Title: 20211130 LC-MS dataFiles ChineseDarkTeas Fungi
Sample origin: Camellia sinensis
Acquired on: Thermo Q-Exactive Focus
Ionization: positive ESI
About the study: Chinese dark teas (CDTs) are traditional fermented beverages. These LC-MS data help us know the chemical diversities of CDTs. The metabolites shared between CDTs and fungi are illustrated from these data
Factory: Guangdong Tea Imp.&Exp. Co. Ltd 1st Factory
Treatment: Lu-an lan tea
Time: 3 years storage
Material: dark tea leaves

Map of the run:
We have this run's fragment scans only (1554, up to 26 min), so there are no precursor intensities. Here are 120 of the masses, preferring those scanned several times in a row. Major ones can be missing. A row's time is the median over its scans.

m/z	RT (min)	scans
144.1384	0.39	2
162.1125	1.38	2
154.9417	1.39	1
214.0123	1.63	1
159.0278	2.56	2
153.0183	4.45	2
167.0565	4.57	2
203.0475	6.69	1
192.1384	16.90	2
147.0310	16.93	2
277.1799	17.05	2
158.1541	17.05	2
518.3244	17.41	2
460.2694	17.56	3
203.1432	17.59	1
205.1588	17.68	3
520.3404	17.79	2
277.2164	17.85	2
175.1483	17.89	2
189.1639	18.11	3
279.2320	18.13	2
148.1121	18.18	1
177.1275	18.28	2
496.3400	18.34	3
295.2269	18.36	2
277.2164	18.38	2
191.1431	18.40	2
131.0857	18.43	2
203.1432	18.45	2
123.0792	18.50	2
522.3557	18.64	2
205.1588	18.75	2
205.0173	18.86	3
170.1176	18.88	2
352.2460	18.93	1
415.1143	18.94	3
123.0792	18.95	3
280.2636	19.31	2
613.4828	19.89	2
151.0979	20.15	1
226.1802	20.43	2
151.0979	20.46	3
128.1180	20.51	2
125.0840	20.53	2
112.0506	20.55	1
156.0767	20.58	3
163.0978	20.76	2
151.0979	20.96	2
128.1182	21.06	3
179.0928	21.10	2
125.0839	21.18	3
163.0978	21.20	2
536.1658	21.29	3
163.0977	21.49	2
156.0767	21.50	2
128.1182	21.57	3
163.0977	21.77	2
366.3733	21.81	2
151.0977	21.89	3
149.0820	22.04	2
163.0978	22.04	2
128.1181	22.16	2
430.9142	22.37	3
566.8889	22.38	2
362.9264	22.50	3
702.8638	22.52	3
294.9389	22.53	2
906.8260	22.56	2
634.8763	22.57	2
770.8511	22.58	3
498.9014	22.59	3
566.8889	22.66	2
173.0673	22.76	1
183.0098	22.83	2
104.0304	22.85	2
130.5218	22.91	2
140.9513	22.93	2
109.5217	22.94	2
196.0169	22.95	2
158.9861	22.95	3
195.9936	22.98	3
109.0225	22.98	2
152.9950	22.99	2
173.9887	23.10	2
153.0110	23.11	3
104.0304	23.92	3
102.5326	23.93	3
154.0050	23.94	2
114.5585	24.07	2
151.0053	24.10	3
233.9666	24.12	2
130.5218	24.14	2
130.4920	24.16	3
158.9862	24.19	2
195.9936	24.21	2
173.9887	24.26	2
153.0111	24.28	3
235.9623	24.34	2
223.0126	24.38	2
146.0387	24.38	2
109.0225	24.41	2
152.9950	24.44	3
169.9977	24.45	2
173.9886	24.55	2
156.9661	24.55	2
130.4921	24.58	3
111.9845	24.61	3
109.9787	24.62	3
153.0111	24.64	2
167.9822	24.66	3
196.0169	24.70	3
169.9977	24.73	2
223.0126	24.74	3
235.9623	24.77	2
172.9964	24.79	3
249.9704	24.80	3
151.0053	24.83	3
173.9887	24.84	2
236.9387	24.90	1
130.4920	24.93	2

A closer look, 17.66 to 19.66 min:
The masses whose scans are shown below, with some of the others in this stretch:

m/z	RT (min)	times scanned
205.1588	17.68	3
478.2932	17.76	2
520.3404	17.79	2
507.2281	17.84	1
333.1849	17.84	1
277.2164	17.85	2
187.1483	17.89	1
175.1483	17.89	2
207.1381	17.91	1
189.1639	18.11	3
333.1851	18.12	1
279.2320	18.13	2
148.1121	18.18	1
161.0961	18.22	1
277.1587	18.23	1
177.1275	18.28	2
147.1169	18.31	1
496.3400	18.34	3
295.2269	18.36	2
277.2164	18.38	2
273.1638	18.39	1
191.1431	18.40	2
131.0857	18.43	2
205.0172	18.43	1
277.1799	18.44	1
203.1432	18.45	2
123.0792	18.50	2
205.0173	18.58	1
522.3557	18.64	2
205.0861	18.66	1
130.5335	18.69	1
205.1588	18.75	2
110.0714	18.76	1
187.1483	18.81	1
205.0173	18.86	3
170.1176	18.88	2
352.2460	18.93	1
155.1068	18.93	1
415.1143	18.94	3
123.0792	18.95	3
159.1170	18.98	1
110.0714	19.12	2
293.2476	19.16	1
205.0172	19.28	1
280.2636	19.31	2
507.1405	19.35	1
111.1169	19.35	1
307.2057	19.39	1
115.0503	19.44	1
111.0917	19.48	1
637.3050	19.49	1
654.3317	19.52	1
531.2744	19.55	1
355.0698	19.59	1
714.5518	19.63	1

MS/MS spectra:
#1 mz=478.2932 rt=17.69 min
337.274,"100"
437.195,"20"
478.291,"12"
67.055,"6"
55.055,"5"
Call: Tentative composition C23H45NO7P+. Confidence 0.82. Class: Glycerophospholipids.
Annotated peaks:
  m/z 55.055 C4H7+
  m/z 67.055 C5H7+
  m/z 337.274 C21H37O3+
  m/z 478.291 C23H45NO7P+ (precursor)

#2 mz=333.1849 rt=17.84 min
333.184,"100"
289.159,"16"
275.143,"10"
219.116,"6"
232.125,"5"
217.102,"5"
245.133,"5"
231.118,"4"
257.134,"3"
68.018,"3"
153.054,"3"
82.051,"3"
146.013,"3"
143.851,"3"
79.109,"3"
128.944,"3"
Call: Tentative composition C23H25O2+. A better scan would help confirm this. Confidence 0.77.
Possible structures for C23H24O2 [M+H]+ (probability):
  CC12C=CC(=O)C=C1C1CC1C1=C2CCC23C(=O)CCC2(C)CC=C13 (9%)
  Cc1ccccc1C1=Cc2ccccc2C12CCC1(CC2)OCCO1 (5%)
  CCC1=c2c(C)c(C)c3c4c(c(C)c(C)c3c2CC1=O)=C(C)C(=O)C4 (3%)
  Cc1ccc(C2=Cc3ccccc3C23CCC2(CC3)OCCO2)cc1 (3%)
  other (80%)
Annotated peaks:
  m/z 217.102 C17H13+
  m/z 219.116 C17H15+
  m/z 231.118 C18H15+
  m/z 232.125 C18H16+•
  m/z 245.133 C19H17+ (C4H8O2 lost)
  m/z 289.159 C21H21O+ (C2H4O lost)
  m/z 333.184 C23H25O2+ (precursor)

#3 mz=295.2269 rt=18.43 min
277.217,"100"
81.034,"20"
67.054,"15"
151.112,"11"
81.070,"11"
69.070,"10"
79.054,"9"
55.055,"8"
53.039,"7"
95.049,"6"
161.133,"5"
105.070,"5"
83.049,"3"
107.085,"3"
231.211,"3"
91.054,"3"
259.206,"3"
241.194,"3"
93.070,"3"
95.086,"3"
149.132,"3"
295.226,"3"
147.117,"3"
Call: A weak lead: FA 18:3;O, C18H30O3, [M+H]+. Confidence 0.53.
Annotated peaks:
  m/z 53.039 C4H5+
  m/z 55.055 C4H7+
  m/z 67.054 C5H7+
  m/z 69.070 C5H9+
  m/z 79.054 C6H7+
  m/z 81.034 C5H5O+
  m/z 81.070 C6H9+
  m/z 95.049 C6H7O+
  m/z 105.070 C8H9+
  m/z 151.112 C10H15O+
  m/z 161.133 C12H17+
  m/z 277.217 C18H29O2+ (H2O lost)
  m/z 295.226 C18H31O3+ (precursor)

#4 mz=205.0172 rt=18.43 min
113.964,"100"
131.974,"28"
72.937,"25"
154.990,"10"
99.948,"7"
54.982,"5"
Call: Reads as inorganic or metal-containing ion. Confidence 0.80.

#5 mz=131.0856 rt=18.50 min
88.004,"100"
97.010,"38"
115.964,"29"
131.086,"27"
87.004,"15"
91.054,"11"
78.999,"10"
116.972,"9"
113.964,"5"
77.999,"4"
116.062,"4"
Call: Tentative composition C10H11+. Much of the strong signal is not assigned to this ion.

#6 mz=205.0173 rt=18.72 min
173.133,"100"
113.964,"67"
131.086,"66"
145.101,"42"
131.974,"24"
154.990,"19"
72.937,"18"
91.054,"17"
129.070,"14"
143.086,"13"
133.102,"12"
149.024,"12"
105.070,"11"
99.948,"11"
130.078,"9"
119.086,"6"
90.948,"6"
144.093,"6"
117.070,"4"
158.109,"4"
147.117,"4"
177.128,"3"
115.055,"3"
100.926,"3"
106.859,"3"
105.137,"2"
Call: Reads as inorganic or metal-containing ion. A better scan would help confirm this. Confidence 0.78.

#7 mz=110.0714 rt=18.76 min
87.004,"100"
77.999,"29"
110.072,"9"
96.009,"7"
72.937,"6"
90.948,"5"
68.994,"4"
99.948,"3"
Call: Tentative composition C5H8N3+. A better scan would help confirm this. Much of the strong signal is not assigned to this ion.

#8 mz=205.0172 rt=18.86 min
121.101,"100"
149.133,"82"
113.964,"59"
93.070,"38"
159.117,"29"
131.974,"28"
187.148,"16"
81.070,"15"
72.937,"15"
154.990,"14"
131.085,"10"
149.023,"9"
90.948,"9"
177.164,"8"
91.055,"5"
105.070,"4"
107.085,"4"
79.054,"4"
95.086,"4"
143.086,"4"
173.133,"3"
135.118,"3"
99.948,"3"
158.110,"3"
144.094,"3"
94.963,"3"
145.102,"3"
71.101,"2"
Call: Reads as iron adduct ion (FeC7H9N4+). A better scan would help confirm this. Confidence 0.70.

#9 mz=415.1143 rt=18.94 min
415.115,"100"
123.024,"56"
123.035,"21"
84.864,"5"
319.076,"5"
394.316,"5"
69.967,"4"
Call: C26H17F2O3+; most likely C26H16F2O3 as [M+H]+. No structure assigned. A better scan would help confirm this. Confidence 0.77.
Possible structures for C26H16F2O3 [M+H]+ (probability):
  O=C(c1ccc(F)cc1)c1ccc(Oc2ccc(C(=O)c3ccc(F)cc3)cc2)cc1 (33%)
  O=C(c1ccc(Oc2ccc(C(=O)c3ccccc3F)cc2)cc1)c1ccccc1F (5%)
  O=C(c1ccc(Oc2ccc(C(=O)c3cccc(F)c3)cc2)cc1)c1cccc(F)c1 (5%)
  other (57%)
Annotated peaks:
  m/z 123.024 C7H4FO+
  m/z 415.115 C26H17F2O3+ (precursor)

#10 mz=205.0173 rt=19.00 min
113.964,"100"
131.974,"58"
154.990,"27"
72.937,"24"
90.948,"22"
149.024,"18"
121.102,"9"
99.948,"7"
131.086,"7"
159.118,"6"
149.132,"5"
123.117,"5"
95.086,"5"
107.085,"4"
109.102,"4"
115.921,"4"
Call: Reads as inorganic or metal-containing ion. Confidence 0.80.

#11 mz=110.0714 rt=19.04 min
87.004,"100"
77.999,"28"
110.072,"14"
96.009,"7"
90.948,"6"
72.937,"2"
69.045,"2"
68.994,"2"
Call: Tentative composition C5H8N3+. A better scan would help confirm this. Much of the strong signal is not assigned to this ion.

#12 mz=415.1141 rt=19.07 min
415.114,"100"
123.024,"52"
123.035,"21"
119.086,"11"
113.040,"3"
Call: C26H17F2O3+; most likely C26H16F2O3 as [M+H]+. No structure assigned. Confidence 0.82.
Possible structures for C26H16F2O3 [M+H]+ (probability):
  O=C(c1ccc(F)cc1)c1ccc(Oc2ccc(C(=O)c3ccc(F)cc3)cc2)cc1 (49%)
  O=C(c1ccc(Oc2ccc(C(=O)c3cccc(F)c3)cc2)cc1)c1cccc(F)c1 (5%)
  other (46%)

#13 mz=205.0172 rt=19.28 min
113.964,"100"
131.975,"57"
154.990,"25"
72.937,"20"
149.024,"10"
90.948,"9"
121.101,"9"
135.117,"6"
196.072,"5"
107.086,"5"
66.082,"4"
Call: Reads as inorganic or metal-containing ion. Confidence 0.80.

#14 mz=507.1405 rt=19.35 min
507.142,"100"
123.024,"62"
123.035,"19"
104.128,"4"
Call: Tentative composition C32H21F2O4+. A better scan would help confirm this. Confidence 0.78.
Annotated peaks:
  m/z 123.024 C7H4FO+
  m/z 507.142 C32H21F2O4+ (precursor)

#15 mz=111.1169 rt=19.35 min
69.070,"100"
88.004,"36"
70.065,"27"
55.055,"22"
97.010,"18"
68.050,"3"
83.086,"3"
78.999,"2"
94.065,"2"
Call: Mass differences fit C3H6 to 69.070, C4H8 to 55.055. Low-mass fragments fit 69.070 C5H9+, 55.055 C4H7+. No formula scored well. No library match.

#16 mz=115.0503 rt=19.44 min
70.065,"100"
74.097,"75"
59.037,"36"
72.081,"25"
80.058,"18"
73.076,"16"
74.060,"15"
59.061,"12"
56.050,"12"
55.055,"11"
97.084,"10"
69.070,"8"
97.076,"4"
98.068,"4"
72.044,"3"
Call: Tentative composition C4H7N2O2+.

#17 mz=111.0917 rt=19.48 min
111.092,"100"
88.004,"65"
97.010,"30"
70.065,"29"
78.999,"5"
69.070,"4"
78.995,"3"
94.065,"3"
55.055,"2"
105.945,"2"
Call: Tentative composition C6H11N2+.

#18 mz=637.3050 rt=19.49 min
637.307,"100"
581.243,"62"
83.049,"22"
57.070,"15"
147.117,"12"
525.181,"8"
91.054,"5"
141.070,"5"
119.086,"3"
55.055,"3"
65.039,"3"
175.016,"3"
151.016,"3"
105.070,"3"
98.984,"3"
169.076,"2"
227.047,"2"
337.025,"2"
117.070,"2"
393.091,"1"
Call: Tentative composition C33H51O8P2+. Confidence 0.66.
Possible structures for C33H50O8P2 [M+H]+ (probability):
  CC(C)(C)c1ccc(OP2(=O)OCC3(CO2)COP(=O)(Oc2ccc(C(C)(C)C)cc2C(C)(C)C)OC3)c(C(C)(C)C)c1 (49%)
  other (51%)
Annotated peaks:
  m/z 55.055 C4H7+
  m/z 57.070 C4H9+
  m/z 65.039 C5H5+
  m/z 83.049 C5H7O+
  m/z 91.054 C7H7+
  m/z 98.984 H4O4P+
  m/z 105.070 C8H9+
  m/z 119.086 C9H11+
  m/z 141.070 C11H9+
  m/z 147.117 C11H15+
  m/z 151.016 C4H8O4P+
  m/z 175.016 C6H8O4P+
  m/z 525.181 C25H35O8P2+
  m/z 581.243 C29H43O8P2+ (C4H8 lost)
  m/z 637.307 C33H51O8P2+ (precursor)

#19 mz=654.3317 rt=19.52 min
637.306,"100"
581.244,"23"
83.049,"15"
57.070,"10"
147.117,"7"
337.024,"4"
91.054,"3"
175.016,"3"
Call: Tentatively CC(C)(C)c1ccc(OP2(=O)OCC3(CO2)COP(=O)(Oc2ccc(C(C)(C)C)cc2C(C)(C)C)OC3)c(C(C)(C)C)c1 (C33H50O8P2, [M+NH4]+). Confidence 0.61.
Possible structures for C33H50O8P2 [M+NH4]+ (probability):
  CC(C)(C)c1ccc(OP2(=O)OCC3(CO2)COP(=O)(Oc2ccc(C(C)(C)C)cc2C(C)(C)C)OC3)c(C(C)(C)C)c1 (61%)
  other (39%)
Annotated peaks:
  m/z 57.070 C4H9+
  m/z 83.049 C5H7O+
  m/z 147.117 C11H15+
  m/z 337.024 C11H15O8P2+
  m/z 581.244 C29H43O8P2+ (C4H11N lost)
  m/z 637.306 C33H51O8P2+ (NH3 lost)

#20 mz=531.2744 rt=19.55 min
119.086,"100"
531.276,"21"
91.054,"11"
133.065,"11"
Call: Tentative composition C33H39O6+. Another ion of the same compound would help confirm this. Confidence 0.77.
Annotated peaks:
  m/z 91.054 C7H7+
  m/z 119.086 C9H11+
  m/z 133.065 C9H9O+
  m/z 531.276 C33H39O6+ (precursor)

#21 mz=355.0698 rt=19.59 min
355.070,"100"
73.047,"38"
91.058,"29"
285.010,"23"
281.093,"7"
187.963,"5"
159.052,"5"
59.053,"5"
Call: Reads as siloxane background ion. Confidence 0.95.

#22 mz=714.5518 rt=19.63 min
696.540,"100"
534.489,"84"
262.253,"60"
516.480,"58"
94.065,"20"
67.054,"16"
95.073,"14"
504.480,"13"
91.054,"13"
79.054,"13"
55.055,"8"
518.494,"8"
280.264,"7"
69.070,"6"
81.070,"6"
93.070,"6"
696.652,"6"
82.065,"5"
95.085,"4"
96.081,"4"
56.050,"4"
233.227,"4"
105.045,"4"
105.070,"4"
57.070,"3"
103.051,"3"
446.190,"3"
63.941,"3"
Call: A weak lead: HexCer 34:2;O3, C40H75NO9, [M+H]+. Confidence 0.60.
Annotated peaks:
  m/z 55.055 C4H7+
  m/z 56.050 C3H6N+
  m/z 67.054 C5H7+
  m/z 69.070 C5H9+
  m/z 79.054 C6H7+
  m/z 81.070 C6H9+
  m/z 82.065 C5H8N+
  m/z 91.054 C7H7+
  m/z 93.070 C7H9+
  m/z 94.065 C6H8N+
  m/z 95.085 C7H11+
  m/z 96.081 C6H10N+
  m/z 262.253 C18H32N+
  m/z 280.264 C18H34NO+
  m/z 504.480 C33H62NO2+
  m/z 516.480 C34H62NO2+
  m/z 518.494 C34H64NO2+
  m/z 534.489 C34H64NO3+
  m/z 696.540 C40H74NO8+ (H2O lost)

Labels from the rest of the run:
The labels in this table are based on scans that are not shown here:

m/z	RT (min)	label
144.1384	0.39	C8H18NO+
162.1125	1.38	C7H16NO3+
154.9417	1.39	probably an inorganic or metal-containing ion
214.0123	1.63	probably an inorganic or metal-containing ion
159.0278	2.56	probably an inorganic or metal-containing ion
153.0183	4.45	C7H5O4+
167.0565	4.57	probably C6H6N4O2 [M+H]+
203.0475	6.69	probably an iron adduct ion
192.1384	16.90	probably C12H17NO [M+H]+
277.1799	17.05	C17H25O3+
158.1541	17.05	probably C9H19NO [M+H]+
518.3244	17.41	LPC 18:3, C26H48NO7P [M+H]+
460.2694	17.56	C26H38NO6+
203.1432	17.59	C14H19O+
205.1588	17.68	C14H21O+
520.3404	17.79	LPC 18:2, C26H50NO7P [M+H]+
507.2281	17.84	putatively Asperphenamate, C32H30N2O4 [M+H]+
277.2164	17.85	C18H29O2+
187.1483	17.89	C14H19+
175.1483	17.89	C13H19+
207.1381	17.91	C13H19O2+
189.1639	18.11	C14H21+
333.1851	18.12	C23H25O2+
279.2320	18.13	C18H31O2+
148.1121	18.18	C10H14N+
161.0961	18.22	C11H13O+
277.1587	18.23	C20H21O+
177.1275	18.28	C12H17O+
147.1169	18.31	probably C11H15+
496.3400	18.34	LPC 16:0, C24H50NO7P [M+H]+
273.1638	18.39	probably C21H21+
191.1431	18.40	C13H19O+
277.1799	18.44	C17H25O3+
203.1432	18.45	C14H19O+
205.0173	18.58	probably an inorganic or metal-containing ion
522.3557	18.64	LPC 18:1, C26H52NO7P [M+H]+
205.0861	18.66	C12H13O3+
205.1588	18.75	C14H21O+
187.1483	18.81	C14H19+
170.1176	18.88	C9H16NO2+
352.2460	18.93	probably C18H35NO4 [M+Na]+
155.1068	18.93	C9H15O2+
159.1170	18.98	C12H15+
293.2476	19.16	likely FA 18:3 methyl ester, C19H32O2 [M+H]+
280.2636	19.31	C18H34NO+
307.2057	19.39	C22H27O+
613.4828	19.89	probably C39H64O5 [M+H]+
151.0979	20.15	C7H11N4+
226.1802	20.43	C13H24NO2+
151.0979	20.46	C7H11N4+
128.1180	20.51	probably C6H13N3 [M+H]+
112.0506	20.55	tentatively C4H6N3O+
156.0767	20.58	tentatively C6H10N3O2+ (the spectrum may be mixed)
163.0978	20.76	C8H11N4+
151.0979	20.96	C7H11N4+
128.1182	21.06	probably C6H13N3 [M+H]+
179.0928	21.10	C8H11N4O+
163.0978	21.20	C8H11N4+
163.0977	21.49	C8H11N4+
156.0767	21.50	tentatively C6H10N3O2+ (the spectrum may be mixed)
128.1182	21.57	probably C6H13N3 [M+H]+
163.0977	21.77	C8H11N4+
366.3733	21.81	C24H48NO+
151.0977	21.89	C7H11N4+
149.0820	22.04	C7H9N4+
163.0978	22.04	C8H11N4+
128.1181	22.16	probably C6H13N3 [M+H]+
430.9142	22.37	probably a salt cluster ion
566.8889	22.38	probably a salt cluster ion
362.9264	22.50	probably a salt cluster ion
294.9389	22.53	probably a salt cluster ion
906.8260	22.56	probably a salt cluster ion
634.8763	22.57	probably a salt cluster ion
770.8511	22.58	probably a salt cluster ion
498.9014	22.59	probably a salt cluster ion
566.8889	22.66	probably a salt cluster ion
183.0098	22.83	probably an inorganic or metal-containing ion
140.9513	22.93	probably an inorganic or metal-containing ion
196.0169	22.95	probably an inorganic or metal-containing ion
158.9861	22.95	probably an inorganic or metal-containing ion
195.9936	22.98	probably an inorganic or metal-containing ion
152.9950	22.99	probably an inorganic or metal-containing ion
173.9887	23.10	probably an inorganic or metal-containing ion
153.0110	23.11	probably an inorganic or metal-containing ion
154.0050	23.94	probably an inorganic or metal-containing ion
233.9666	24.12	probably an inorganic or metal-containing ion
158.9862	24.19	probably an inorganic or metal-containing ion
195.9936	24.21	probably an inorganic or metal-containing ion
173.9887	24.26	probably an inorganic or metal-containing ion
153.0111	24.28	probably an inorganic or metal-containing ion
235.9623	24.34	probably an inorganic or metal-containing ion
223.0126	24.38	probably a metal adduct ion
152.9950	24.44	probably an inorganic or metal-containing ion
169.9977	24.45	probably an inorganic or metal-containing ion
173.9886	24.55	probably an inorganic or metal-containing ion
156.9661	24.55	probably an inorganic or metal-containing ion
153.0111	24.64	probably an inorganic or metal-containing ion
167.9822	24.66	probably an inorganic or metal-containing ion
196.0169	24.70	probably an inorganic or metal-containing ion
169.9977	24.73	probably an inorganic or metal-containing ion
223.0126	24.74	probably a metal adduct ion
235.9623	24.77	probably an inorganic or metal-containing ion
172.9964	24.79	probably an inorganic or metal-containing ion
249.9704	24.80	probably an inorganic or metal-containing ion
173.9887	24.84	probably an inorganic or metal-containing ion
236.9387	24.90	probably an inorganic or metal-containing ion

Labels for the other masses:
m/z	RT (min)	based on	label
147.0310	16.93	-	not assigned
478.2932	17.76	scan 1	tentatively C23H45NO7P+
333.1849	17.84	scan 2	tentatively C23H25O2+
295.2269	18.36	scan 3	tentatively FA 18:3;O, C18H30O3 [M+H]+
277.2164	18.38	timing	probably [M+H-H2O]+ of the molecule that gives 295.2269 (tentatively FA 18:3;O)
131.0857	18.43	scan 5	tentatively C10H11+ (the spectrum may be mixed)
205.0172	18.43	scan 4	probably an inorganic or metal-containing ion
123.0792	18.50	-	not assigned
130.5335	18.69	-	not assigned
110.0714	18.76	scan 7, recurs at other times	tentatively C5H8N3+ (the spectrum may be mixed) (perhaps background, or a peak's tail)
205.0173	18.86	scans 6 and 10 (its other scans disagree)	probably an inorganic or metal-containing ion
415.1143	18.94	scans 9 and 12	probably C26H16F2O3 [M+H]+
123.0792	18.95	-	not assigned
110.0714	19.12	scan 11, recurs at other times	tentatively C5H8N3+ (the spectrum may be mixed) (perhaps background, or a peak's tail)
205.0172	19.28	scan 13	probably an inorganic or metal-containing ion
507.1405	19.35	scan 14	tentatively C32H21F2O4+
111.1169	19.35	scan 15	not assigned
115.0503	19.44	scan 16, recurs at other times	tentatively C4H7N2O2+ (perhaps background, or a peak's tail)
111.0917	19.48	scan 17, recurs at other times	tentatively C6H11N2+ (perhaps background, or a peak's tail)
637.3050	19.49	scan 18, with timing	probably [M+H]+ of the molecule that gives 654.3317 (C33H50O8P2), usually a lab contaminant
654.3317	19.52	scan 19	tentatively CC(C)(C)c1ccc(OP2(=O)OCC3(CO2)COP(=O)(Oc2ccc(C(C)(C)C)cc2C(C)(C)C)OC3)c(C(C)(C)C)c1, C33H50O8P2 [M+NH4]+, usually a lab contaminant
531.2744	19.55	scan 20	tentatively C33H39O6+
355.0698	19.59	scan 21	probably a siloxane background ion
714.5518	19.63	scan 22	tentatively HexCer 34:2;O3, C40H75NO9 [M+H]+
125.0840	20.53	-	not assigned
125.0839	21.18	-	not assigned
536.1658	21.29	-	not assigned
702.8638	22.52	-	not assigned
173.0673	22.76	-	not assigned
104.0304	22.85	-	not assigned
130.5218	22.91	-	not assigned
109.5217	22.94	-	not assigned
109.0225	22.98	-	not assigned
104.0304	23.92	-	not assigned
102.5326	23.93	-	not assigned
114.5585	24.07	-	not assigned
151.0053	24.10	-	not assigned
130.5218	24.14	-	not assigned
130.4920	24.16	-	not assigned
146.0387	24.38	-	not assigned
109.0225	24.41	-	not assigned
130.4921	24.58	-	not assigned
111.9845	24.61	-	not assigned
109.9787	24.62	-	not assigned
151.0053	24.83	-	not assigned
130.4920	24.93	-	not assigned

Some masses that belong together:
- At 18.36 min, 2 masses probably come from one molecule, tentatively FA 18:3;O (C18H30O3): 295.2269 [M+H]+ and 277.2164 [M+H-H2O]+.
- At 19.52 min, 2 masses probably come from one molecule, tentatively CC(C)(C)c1ccc(OP2(=O)OCC3(CO2)COP(=O)(Oc2ccc(C(C)(C)C)cc2C(C)(C)C)OC3)c(C(C)(C)C)c1 (C33H50O8P2), usually a lab contaminant: 654.3317 [M+NH4]+ and 637.3050 [M+H]+.